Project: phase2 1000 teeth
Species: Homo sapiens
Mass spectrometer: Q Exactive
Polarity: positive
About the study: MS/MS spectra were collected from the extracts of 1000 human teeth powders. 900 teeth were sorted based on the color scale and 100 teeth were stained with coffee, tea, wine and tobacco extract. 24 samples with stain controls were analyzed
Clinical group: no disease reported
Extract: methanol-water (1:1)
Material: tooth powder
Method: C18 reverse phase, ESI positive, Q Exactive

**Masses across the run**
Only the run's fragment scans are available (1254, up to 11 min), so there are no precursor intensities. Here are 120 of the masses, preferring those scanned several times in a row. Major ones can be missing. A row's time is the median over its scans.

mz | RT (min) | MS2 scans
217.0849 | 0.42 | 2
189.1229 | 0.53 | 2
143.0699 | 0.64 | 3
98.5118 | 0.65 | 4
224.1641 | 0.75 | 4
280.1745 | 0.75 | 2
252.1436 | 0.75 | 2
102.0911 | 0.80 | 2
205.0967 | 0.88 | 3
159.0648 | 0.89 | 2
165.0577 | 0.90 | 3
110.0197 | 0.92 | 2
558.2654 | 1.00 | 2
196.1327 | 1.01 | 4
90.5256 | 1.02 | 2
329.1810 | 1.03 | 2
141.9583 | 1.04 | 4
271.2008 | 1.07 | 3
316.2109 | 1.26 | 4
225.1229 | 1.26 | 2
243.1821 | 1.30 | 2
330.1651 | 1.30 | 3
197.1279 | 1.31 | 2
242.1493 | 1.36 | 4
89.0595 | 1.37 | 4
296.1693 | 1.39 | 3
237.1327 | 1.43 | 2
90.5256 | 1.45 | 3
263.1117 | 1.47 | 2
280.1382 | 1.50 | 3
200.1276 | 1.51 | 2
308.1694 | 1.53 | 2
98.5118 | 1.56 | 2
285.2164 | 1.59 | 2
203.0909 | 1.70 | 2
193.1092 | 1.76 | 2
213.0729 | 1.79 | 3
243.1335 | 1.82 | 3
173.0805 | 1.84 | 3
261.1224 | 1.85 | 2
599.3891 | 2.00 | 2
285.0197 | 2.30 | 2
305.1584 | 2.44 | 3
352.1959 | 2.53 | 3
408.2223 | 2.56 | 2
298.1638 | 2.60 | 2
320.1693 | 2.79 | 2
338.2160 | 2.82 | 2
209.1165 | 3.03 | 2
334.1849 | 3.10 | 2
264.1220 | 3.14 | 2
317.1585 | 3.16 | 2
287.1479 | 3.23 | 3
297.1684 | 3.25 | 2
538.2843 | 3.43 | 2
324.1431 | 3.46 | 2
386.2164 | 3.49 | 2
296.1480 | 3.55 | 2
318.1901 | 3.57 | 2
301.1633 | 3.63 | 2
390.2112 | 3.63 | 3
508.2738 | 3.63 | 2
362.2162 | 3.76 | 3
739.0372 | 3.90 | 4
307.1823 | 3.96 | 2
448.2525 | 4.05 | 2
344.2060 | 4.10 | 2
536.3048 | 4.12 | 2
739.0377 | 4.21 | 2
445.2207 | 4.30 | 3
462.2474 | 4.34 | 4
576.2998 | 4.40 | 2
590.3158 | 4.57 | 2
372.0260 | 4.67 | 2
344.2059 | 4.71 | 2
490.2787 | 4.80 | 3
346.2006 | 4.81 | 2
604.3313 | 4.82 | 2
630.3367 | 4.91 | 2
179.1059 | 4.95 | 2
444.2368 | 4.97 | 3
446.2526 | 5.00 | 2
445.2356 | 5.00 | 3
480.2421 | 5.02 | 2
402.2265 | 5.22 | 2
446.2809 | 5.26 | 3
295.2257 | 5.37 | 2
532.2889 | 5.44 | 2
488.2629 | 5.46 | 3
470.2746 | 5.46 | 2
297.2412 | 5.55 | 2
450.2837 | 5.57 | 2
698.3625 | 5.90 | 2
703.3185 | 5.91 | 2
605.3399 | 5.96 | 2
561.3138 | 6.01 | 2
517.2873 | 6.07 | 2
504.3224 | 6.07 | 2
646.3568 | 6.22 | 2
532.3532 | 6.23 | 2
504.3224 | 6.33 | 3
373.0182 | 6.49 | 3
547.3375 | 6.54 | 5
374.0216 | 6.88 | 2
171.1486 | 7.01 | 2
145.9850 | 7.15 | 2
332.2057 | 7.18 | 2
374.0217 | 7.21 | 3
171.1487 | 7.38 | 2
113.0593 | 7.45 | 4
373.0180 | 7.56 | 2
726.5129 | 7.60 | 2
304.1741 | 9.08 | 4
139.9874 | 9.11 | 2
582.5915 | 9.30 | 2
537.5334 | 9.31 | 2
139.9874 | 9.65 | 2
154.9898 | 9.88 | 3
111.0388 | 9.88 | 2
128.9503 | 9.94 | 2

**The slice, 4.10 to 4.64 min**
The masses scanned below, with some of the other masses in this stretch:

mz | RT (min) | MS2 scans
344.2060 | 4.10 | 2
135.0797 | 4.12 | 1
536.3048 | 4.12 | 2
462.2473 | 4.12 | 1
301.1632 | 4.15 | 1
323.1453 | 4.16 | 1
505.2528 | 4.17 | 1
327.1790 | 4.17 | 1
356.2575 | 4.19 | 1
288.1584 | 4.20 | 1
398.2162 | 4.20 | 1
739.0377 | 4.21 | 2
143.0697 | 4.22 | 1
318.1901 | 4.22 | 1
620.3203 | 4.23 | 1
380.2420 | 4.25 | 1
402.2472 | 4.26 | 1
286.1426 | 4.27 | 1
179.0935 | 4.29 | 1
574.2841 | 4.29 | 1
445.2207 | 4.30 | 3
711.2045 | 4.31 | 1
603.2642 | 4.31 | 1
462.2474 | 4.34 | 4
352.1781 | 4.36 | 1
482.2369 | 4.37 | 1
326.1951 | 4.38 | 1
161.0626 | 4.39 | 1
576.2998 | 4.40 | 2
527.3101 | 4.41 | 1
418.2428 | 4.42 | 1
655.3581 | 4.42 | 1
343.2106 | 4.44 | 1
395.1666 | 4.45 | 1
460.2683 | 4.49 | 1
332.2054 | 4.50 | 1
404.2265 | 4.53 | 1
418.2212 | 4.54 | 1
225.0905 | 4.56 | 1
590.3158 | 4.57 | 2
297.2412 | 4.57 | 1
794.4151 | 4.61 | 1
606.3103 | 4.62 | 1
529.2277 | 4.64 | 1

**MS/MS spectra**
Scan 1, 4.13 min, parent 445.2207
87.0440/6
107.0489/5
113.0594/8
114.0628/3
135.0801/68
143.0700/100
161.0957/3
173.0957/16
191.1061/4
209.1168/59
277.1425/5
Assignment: Ion C25H33O7+, likely [M+H]+ of C25H32O7; structure open.
Annotated peaks:
- 87.0440: C4H7O2+
- 107.0489: C7H7O+
- 113.0594: C6H9O2+
- 135.0801: C9H11O+
- 143.0700: C7H11O3+
- 173.0957: C12H13O+
- 191.1061: C12H15O2+
- 209.1168: C12H17O3+
- 277.1425: C16H21O4+
Structure candidates for C25H32O7 [M+H]+, most likely first:
- C=C(C)C(=O)OCC(O)COc1ccc(C(C)(C)c2ccc(OCC(O)CO)cc2)cc1 (in silico) 0.19
- CC=CC(=O)OCC(O)COc1ccc(C(C)(C)c2ccc(OCC(O)CO)cc2)cc1 (in silico) 0.03
- other 0.78

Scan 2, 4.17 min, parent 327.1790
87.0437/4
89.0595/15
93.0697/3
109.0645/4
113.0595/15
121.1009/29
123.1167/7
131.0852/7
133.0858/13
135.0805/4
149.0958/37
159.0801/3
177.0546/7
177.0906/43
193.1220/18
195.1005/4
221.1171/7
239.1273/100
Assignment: Ion C17H27O6+, likely [M+H]+ of C17H26O6; structure open.
Annotated peaks:
- 87.0437: C4H7O2+
- 89.0595: C4H9O2+
- 113.0595: C6H9O2+
- 121.1009: C9H13+
- 123.1167: C9H15+
- 131.0852: C10H11+
- 133.0858: C6H13O3+
- 149.0958: C10H13O+
- 177.0546: C10H9O3+
- 177.0906: C11H13O2+
- 193.1220: C12H17O2+
- 195.1005: C11H15O3+
- 221.1171: C13H17O3+
- 239.1273: C13H19O4+
Structure candidates for C17H26O6 [M+H]+, most likely first:
- CC1CC=CC(=O)OCCOCCOCCOC(=O)C=CCC1 0.36
- 1,4,7,10-tetraoxacyclohenicosa-12,19-diene-11,21-dione, O=C1C=CCCCCCC=CC(=O)OCCOCCOCCO1 0.20
- other 0.44

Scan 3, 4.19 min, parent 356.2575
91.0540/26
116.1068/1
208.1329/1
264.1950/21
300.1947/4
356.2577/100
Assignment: Best ion formula, uncertain: C23H34NO2+. Likely class: Benzene and substituted derivatives.
Annotated peaks:
- 91.0540: C7H7+
- 116.1068: C6H14NO+
- 264.1950: C16H26NO2+
- 300.1947: C19H26NO2+
- 356.2577: precursor
Structure candidates for C23H34NO2 [M]+, most likely first:
- CC(C)(C)c1ccc(OCCOCC[N+](C)(C)Cc2ccccc2)cc1 0.19
- other 0.81

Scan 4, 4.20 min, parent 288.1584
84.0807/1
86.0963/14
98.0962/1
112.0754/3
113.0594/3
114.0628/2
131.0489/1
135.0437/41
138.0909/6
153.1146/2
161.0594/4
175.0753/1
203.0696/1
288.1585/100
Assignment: Putatively Piperanine (C17H21NO3, [M+H]+): O=C(C=CCCc1ccc2c(c1)OCO2)N1CCCCC1.
Annotated peaks:
- 84.0807: C5H10N+ tetrahydropyridinium (piperidine type)
- 86.0963: C5H12N+ from *N1CCCCC1
- 98.0962: C6H12N+
- 112.0754: C6H10NO+ from *C(=O)N1CCCCC1
- 131.0489: C9H7O+
- 135.0437: C8H7O2+ methylenedioxybenzyl or methoxybenzoyl
- 138.0909: C8H12NO+ from *C=CC(=O)N1CCCCC1
- 161.0594: C10H9O2+
- 175.0753: C11H11O2+ from *C=CCCc1ccc2c(c1)OCO2
- 203.0696: C12H11O3+ from *C(=O)C=CCCc1ccc2c(c1)OCO2
- 288.1585: precursor

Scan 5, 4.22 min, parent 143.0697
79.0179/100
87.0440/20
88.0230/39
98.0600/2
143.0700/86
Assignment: Composition C7H11O3+; not identified further. May be an in-source fragment.
Annotated peaks:
- 79.0179: C5H3O+
- 87.0440: C4H7O2+
- 143.0700: precursor

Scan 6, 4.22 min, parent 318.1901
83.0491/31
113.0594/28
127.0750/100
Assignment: Ion C15H28NO6+, likely [M+NH4]+ of C15H24O6; structure open.
Annotated peaks:
- 83.0491: C5H7O+
- 113.0594: C6H9O2+
- 127.0750: C7H11O2+
Structure candidates for C15H24O6 [M+NH4]+, most likely first:
- C=C(C)C(=O)OCCOCCOCCOC(=O)C(C)=CC (in silico) 0.21
- other 0.79

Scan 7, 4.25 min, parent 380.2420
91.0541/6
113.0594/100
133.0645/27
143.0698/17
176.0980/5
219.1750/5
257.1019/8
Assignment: Composition C21H34NO5+; not identified further.
Annotated peaks:
- 91.0541: C7H7+
- 113.0594: C6H9O2+
- 133.0645: C9H9O+
- 143.0698: C7H11O3+

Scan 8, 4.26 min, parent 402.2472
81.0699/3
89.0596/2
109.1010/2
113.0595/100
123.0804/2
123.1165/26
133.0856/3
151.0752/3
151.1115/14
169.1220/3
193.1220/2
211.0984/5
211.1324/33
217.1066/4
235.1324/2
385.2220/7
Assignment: Ion C20H36NO7+, likely [M+NH4]+ of C20H32O7; structure open.
Annotated peaks:
- 113.0595: C6H9O2+
- 123.1165: C9H15+
- 151.1115: C10H15O+
- 211.1324: C12H19O3+
- 385.2220: C20H33O7+

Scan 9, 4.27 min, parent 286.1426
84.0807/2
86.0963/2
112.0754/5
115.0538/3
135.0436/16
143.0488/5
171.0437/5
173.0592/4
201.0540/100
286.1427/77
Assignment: Neutral formula C17H19NO3 ([M+H]+); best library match Piperine, SMILES O=C(C=CC=Cc1ccc2c(c1)OCO2)N1CCCCC1.
Annotated peaks:
- 84.0807: C5H10N+ tetrahydropyridinium (piperidine type)
- 86.0963: C5H12N+ from *N1CCCCC1
- 112.0754: C6H10NO+ from *C(=O)N1CCCCC1
- 115.0538: C9H7+
- 135.0436: C8H7O2+
- 143.0488: C10H7O+
- 171.0437: C11H7O2+
- 173.0592: C11H9O2+ from *C=CC=Cc1ccc2c(c1)OCO2
- 201.0540: C12H9O3+ from *C(=O)C=CC=Cc1ccc2c(c1)OCO2
- 286.1427: precursor

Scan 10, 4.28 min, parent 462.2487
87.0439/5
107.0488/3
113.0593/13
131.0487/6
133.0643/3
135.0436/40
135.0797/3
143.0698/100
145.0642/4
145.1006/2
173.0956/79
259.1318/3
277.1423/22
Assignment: Appears at about the same time as scan 1, and together they fit one molecule, C25H32O7, as [M+H]+ there and [M+NH4]+ here. The ion is then C25H36NO7+.
Annotated peaks:
- 87.0439: C4H7O2+
- 113.0593: C6H9O2+
- 131.0487: C9H7O+
- 135.0436: C8H7O2+
- 143.0698: C7H11O3+
- 173.0956: C12H13O+
- 277.1423: C16H21O4+
Structure candidates for C25H32O7 [M+NH4]+, most likely first:
- C=C(C)C(=O)OCC(O)COc1ccc(C(C)(C)c2ccc(OCC(O)CO)cc2)cc1 (in silico) 0.22
- other 0.78

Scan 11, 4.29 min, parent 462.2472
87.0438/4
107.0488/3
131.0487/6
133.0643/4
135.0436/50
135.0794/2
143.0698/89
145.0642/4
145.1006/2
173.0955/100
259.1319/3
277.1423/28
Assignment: Comes out with scan 1, and the two masses fit one molecule, C25H32O7, as [M+H]+ there and [M+NH4]+ here. That would make the ion C25H36NO7+.
Annotated peaks:
- 131.0487: C9H7O+
- 135.0436: C8H7O2+
- 143.0698: C7H11O3+
- 145.0642: C10H9O+
- 173.0955: C12H13O+
- 277.1423: C16H21O4+
Structure candidates for C25H32O7 [M+NH4]+, most likely first:
- C=C(C)C(=O)OCC(O)COc1ccc(C(C)(C)c2ccc(OCC(O)CO)cc2)cc1 (in silico) 0.22
- other 0.78

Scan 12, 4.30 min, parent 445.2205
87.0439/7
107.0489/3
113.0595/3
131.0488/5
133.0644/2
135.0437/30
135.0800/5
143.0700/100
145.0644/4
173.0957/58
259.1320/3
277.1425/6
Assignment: Ion C25H33O7+, likely [M+H]+ of C25H32O7; structure open. Likely class: Benzene and substituted derivatives.
Annotated peaks:
- 87.0439: C4H7O2+
- 131.0488: C9H7O+
- 135.0437: C8H7O2+
- 135.0800: C9H11O+
- 143.0700: C7H11O3+
- 145.0644: C10H9O+
- 173.0957: C12H13O+
- 277.1425: C16H21O4+
Structure candidates for C25H32O7 [M+H]+, most likely first:
- C=C(C)C(=O)OCC(O)COc1ccc(C(C)(C)c2ccc(OCC(O)CO)cc2)cc1 (in silico) 0.22
- other 0.78

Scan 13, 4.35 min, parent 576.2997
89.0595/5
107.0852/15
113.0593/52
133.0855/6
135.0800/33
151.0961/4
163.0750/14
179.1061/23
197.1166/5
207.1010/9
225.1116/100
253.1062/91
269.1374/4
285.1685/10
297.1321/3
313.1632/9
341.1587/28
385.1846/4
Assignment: Ion C27H46NO12+, likely [M+NH4]+ of C27H42O12; structure open.
Annotated peaks:
- 89.0595: C4H9O2+
- 107.0852: C8H11+
- 113.0593: C6H9O2+
- 133.0855: C6H13O3+
- 135.0800: C9H11O+
- 163.0750: C10H11O2+
- 179.1061: C11H15O2+
- 197.1166: C11H17O3+
- 207.1010: C12H15O3+
- 225.1116: C12H17O4+
- 253.1062: C13H17O5+
- 285.1685: C15H25O5+
- 313.1632: C16H25O6+
- 341.1587: C17H25O7+

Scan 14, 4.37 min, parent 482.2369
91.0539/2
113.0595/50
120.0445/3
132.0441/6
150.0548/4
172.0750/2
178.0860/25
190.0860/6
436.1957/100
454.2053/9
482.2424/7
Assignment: Composition C24H36NO9+; not identified further.
Annotated peaks:
- 113.0595: C6H9O2+
- 132.0441: C8H6NO+
- 150.0548: C8H8NO2+
- 178.0860: C10H12NO2+
- 190.0860: C11H12NO2+
- 436.1957: C22H30NO8+
- 454.2053: C22H32NO9+
- 482.2424: precursor

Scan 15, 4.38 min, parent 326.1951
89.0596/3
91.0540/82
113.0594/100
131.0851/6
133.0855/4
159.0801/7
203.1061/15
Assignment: Ion C17H28NO5+, likely [M+NH4]+ of C17H24O5; structure open.
Annotated peaks:
- 91.0540: C7H7+
- 113.0594: C6H9O2+
- 131.0851: C10H11+
- 159.0801: C11H11O+

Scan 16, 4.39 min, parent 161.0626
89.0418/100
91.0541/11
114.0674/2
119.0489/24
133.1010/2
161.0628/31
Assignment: Best ion formula, uncertain: C7H13O2S+.
Annotated peaks:
- 89.0418: C4H9S+
- 91.0541: C7H7+
- 161.0628: precursor
Structure candidates for C7H12O2S [M+H]+, most likely first:
- 2-ethylsulfanylethyl prop-2-enoate, C=CC(=O)OCCSCC 0.11
- other 0.89

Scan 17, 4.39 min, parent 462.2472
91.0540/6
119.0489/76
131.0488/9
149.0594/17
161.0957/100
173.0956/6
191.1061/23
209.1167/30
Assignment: This mass peaks at the same time as that of scan 1, and together they fit one molecule, C25H32O7, as [M+H]+ there and [M+NH4]+ here. That would make the ion C25H36NO7+.
Annotated peaks:
- 91.0540: C7H7+
- 119.0489: C8H7O+
- 131.0488: C9H7O+
- 149.0594: C9H9O2+
- 161.0957: C11H13O+
- 173.0956: C12H13O+
- 191.1061: C12H15O2+
- 209.1167: C12H17O3+

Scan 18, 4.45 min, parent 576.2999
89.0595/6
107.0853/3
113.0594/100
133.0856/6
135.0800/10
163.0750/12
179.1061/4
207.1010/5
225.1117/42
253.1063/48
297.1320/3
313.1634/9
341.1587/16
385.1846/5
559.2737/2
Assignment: Ion C27H46NO12+, likely [M+NH4]+ of C27H42O12; structure open.
Annotated peaks:
- 89.0595: C4H9O2+
- 113.0594: C6H9O2+
- 133.0856: C6H13O3+
- 135.0800: C9H11O+
- 163.0750: C10H11O2+
- 207.1010: C12H15O3+
- 225.1117: C12H17O4+
- 253.1063: C13H17O5+
- 313.1634: C16H25O6+
- 341.1587: C17H25O7+
- 385.1846: C19H29O8+

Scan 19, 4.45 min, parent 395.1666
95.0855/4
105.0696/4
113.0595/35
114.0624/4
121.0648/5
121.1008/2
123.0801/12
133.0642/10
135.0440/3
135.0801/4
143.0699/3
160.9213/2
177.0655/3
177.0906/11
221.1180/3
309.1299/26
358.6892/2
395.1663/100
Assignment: Ion C18H28NaO8+, likely [M+Na]+ of C18H28O8; structure open.
Annotated peaks:
- 95.0855: C7H11+
- 105.0696: C8H9+
- 113.0595: C6H9O2+
- 121.0648: C8H9O+
- 121.1008: C9H13+
- 123.0801: C8H11O+
- 133.0642: C9H9O+
- 135.0440: C8H7O2+
- 135.0801: C9H11O+
- 143.0699: C7H11O3+
- 177.0906: C11H13O2+
- 309.1299: C14H22NaO6+
- 395.1663: precursor

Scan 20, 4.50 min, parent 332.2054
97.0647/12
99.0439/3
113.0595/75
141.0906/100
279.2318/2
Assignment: Composition C16H30NO6+; not identified further.
Annotated peaks:
- 97.0647: C6H9O+
- 113.0595: C6H9O2+
- 141.0906: C8H13O2+

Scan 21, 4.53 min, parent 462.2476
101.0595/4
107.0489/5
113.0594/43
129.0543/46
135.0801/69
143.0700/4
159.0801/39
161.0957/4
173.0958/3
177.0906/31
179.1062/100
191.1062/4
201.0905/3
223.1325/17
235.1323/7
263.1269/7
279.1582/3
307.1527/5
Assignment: This mass peaks at the same time as that of scan 1, and the two masses fit one molecule, C25H32O7, as [M+H]+ there and [M+NH4]+ here. So this ion is probably C25H36NO7+.
Annotated peaks:
- 107.0489: C7H7O+
- 113.0594: C6H9O2+
- 129.0543: C6H9O3+
- 135.0801: C9H11O+
- 143.0700: C7H11O3+
- 159.0801: C11H11O+
- 161.0957: C11H13O+
- 177.0906: C11H13O2+
- 179.1062: C11H15O2+
- 191.1062: C12H15O2+
- 223.1325: C13H19O3+
- 235.1323: C14H19O3+
- 263.1269: C15H19O4+
- 307.1527: C17H23O5+

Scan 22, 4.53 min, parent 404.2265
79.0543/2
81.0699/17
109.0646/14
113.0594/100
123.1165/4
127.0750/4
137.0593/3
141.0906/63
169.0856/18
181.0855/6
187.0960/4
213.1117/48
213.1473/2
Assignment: Ion C19H34NO8+, likely [M+NH4]+ of C19H30O8; structure open.
Annotated peaks:
- 81.0699: C6H9+
- 109.0646: C7H9O+
- 113.0594: C6H9O2+
- 127.0750: C7H11O2+
- 141.0906: C8H13O2+
- 169.0856: C9H13O3+
- 181.0855: C10H13O3+
- 187.0960: C9H15O4+
- 213.1117: C11H17O4+

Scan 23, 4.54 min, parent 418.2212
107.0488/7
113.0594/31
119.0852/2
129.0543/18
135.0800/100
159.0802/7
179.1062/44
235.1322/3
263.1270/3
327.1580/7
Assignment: Composition C23H32NO6+; not identified further.
Annotated peaks:
- 107.0488: C7H7O+
- 113.0594: C6H9O2+
- 129.0543: C6H9O3+
- 135.0800: C9H11O+
- 159.0802: C11H11O+
- 179.1062: C11H15O2+
- 327.1580: C20H23O4+

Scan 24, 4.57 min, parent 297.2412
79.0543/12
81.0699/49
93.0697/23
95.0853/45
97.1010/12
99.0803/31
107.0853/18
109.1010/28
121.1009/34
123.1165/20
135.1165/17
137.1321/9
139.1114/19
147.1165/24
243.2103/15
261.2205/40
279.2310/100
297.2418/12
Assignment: Composition C18H33O3+; not identified further.
Annotated peaks:
- 79.0543: C6H7+
- 81.0699: C6H9+
- 93.0697: C7H9+
- 95.0853: C7H11+
- 97.1010: C7H13+
- 99.0803: C6H11O+
- 107.0853: C8H11+
- 109.1010: C8H13+
- 121.1009: C9H13+
- 123.1165: C9H15+
- 135.1165: C10H15+
- 137.1321: C10H17+
- 139.1114: C9H15O+
- 147.1165: C11H15+
- 243.2103: C18H27+
- 261.2205: C18H29O+
- 279.2310: C18H31O2+
- 297.2418: precursor

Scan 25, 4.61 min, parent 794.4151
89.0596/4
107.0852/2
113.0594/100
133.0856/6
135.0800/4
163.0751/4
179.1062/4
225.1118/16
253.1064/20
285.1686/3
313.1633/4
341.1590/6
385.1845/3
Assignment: By mass alone: 133.0856 C6H13O3+, 113.0594 C6H9O2+.

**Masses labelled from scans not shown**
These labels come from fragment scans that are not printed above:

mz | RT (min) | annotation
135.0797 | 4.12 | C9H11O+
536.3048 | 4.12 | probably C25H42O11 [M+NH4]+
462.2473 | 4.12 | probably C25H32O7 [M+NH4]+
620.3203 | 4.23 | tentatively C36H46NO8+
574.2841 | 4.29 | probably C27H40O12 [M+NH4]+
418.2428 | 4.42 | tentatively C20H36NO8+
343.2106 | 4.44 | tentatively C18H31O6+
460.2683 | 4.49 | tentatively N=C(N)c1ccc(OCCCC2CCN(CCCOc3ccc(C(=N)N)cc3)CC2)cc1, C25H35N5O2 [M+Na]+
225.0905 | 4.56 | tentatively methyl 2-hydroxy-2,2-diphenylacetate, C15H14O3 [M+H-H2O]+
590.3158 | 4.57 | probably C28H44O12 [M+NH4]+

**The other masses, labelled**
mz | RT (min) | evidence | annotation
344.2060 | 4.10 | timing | probably [M+NH4]+ of the molecule that gives 327.1790 (C17H26O6)
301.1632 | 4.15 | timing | probably [M+H]+ of the molecule that gives 318.1901 (C15H24O6)
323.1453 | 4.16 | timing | probably [M+Na]+ of the molecule that gives 318.1901 (C15H24O6)
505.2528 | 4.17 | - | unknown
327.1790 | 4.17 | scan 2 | probably C17H26O6 [M+H]+
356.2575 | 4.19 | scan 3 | tentatively C23H34NO2+
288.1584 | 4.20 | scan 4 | putatively Piperanine, C17H21NO3 [M+H]+
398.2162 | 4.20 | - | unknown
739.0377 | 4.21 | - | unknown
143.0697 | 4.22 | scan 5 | C7H11O3+
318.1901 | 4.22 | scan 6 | probably C15H24O6 [M+NH4]+
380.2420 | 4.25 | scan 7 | C21H34NO5+
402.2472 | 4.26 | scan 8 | probably C20H32O7 [M+NH4]+
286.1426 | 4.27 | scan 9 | putatively Piperine, C17H19NO3 [M+H]+
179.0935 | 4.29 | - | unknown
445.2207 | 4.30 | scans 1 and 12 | probably C25H32O7 [M+H]+
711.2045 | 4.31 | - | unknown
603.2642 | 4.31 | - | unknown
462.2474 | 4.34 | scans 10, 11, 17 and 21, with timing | probably [M+NH4]+ of the molecule that gives 445.2207 (C25H32O7)
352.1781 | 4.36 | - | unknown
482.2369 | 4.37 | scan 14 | C24H36NO9+
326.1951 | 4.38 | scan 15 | probably C17H24O5 [M+NH4]+
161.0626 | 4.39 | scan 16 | tentatively C7H13O2S+
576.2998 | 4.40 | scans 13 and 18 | probably C27H42O12 [M+NH4]+
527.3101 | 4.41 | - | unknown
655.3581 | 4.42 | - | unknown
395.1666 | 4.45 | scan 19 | probably C18H28O8 [M+Na]+
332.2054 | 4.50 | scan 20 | C16H30NO6+
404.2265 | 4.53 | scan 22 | probably C19H30O8 [M+NH4]+
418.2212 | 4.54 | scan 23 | C23H32NO6+
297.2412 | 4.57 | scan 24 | C18H33O3+
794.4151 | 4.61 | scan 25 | unknown
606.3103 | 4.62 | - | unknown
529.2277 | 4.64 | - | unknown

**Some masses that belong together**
- At 4.17 min, 2 masses probably come from one molecule, C17H26O6: 327.1790 [M+H]+ and 344.2060 [M+NH4]+.
- At 4.22 min, 3 masses probably come from one molecule, C15H24O6: 318.1901 [M+NH4]+, 301.1632 [M+H]+ and 323.1453 [M+Na]+.
- At 4.30 min, 2 masses probably come from one molecule, C25H32O7: 445.2207 [M+H]+ and 462.2474 [M+NH4]+.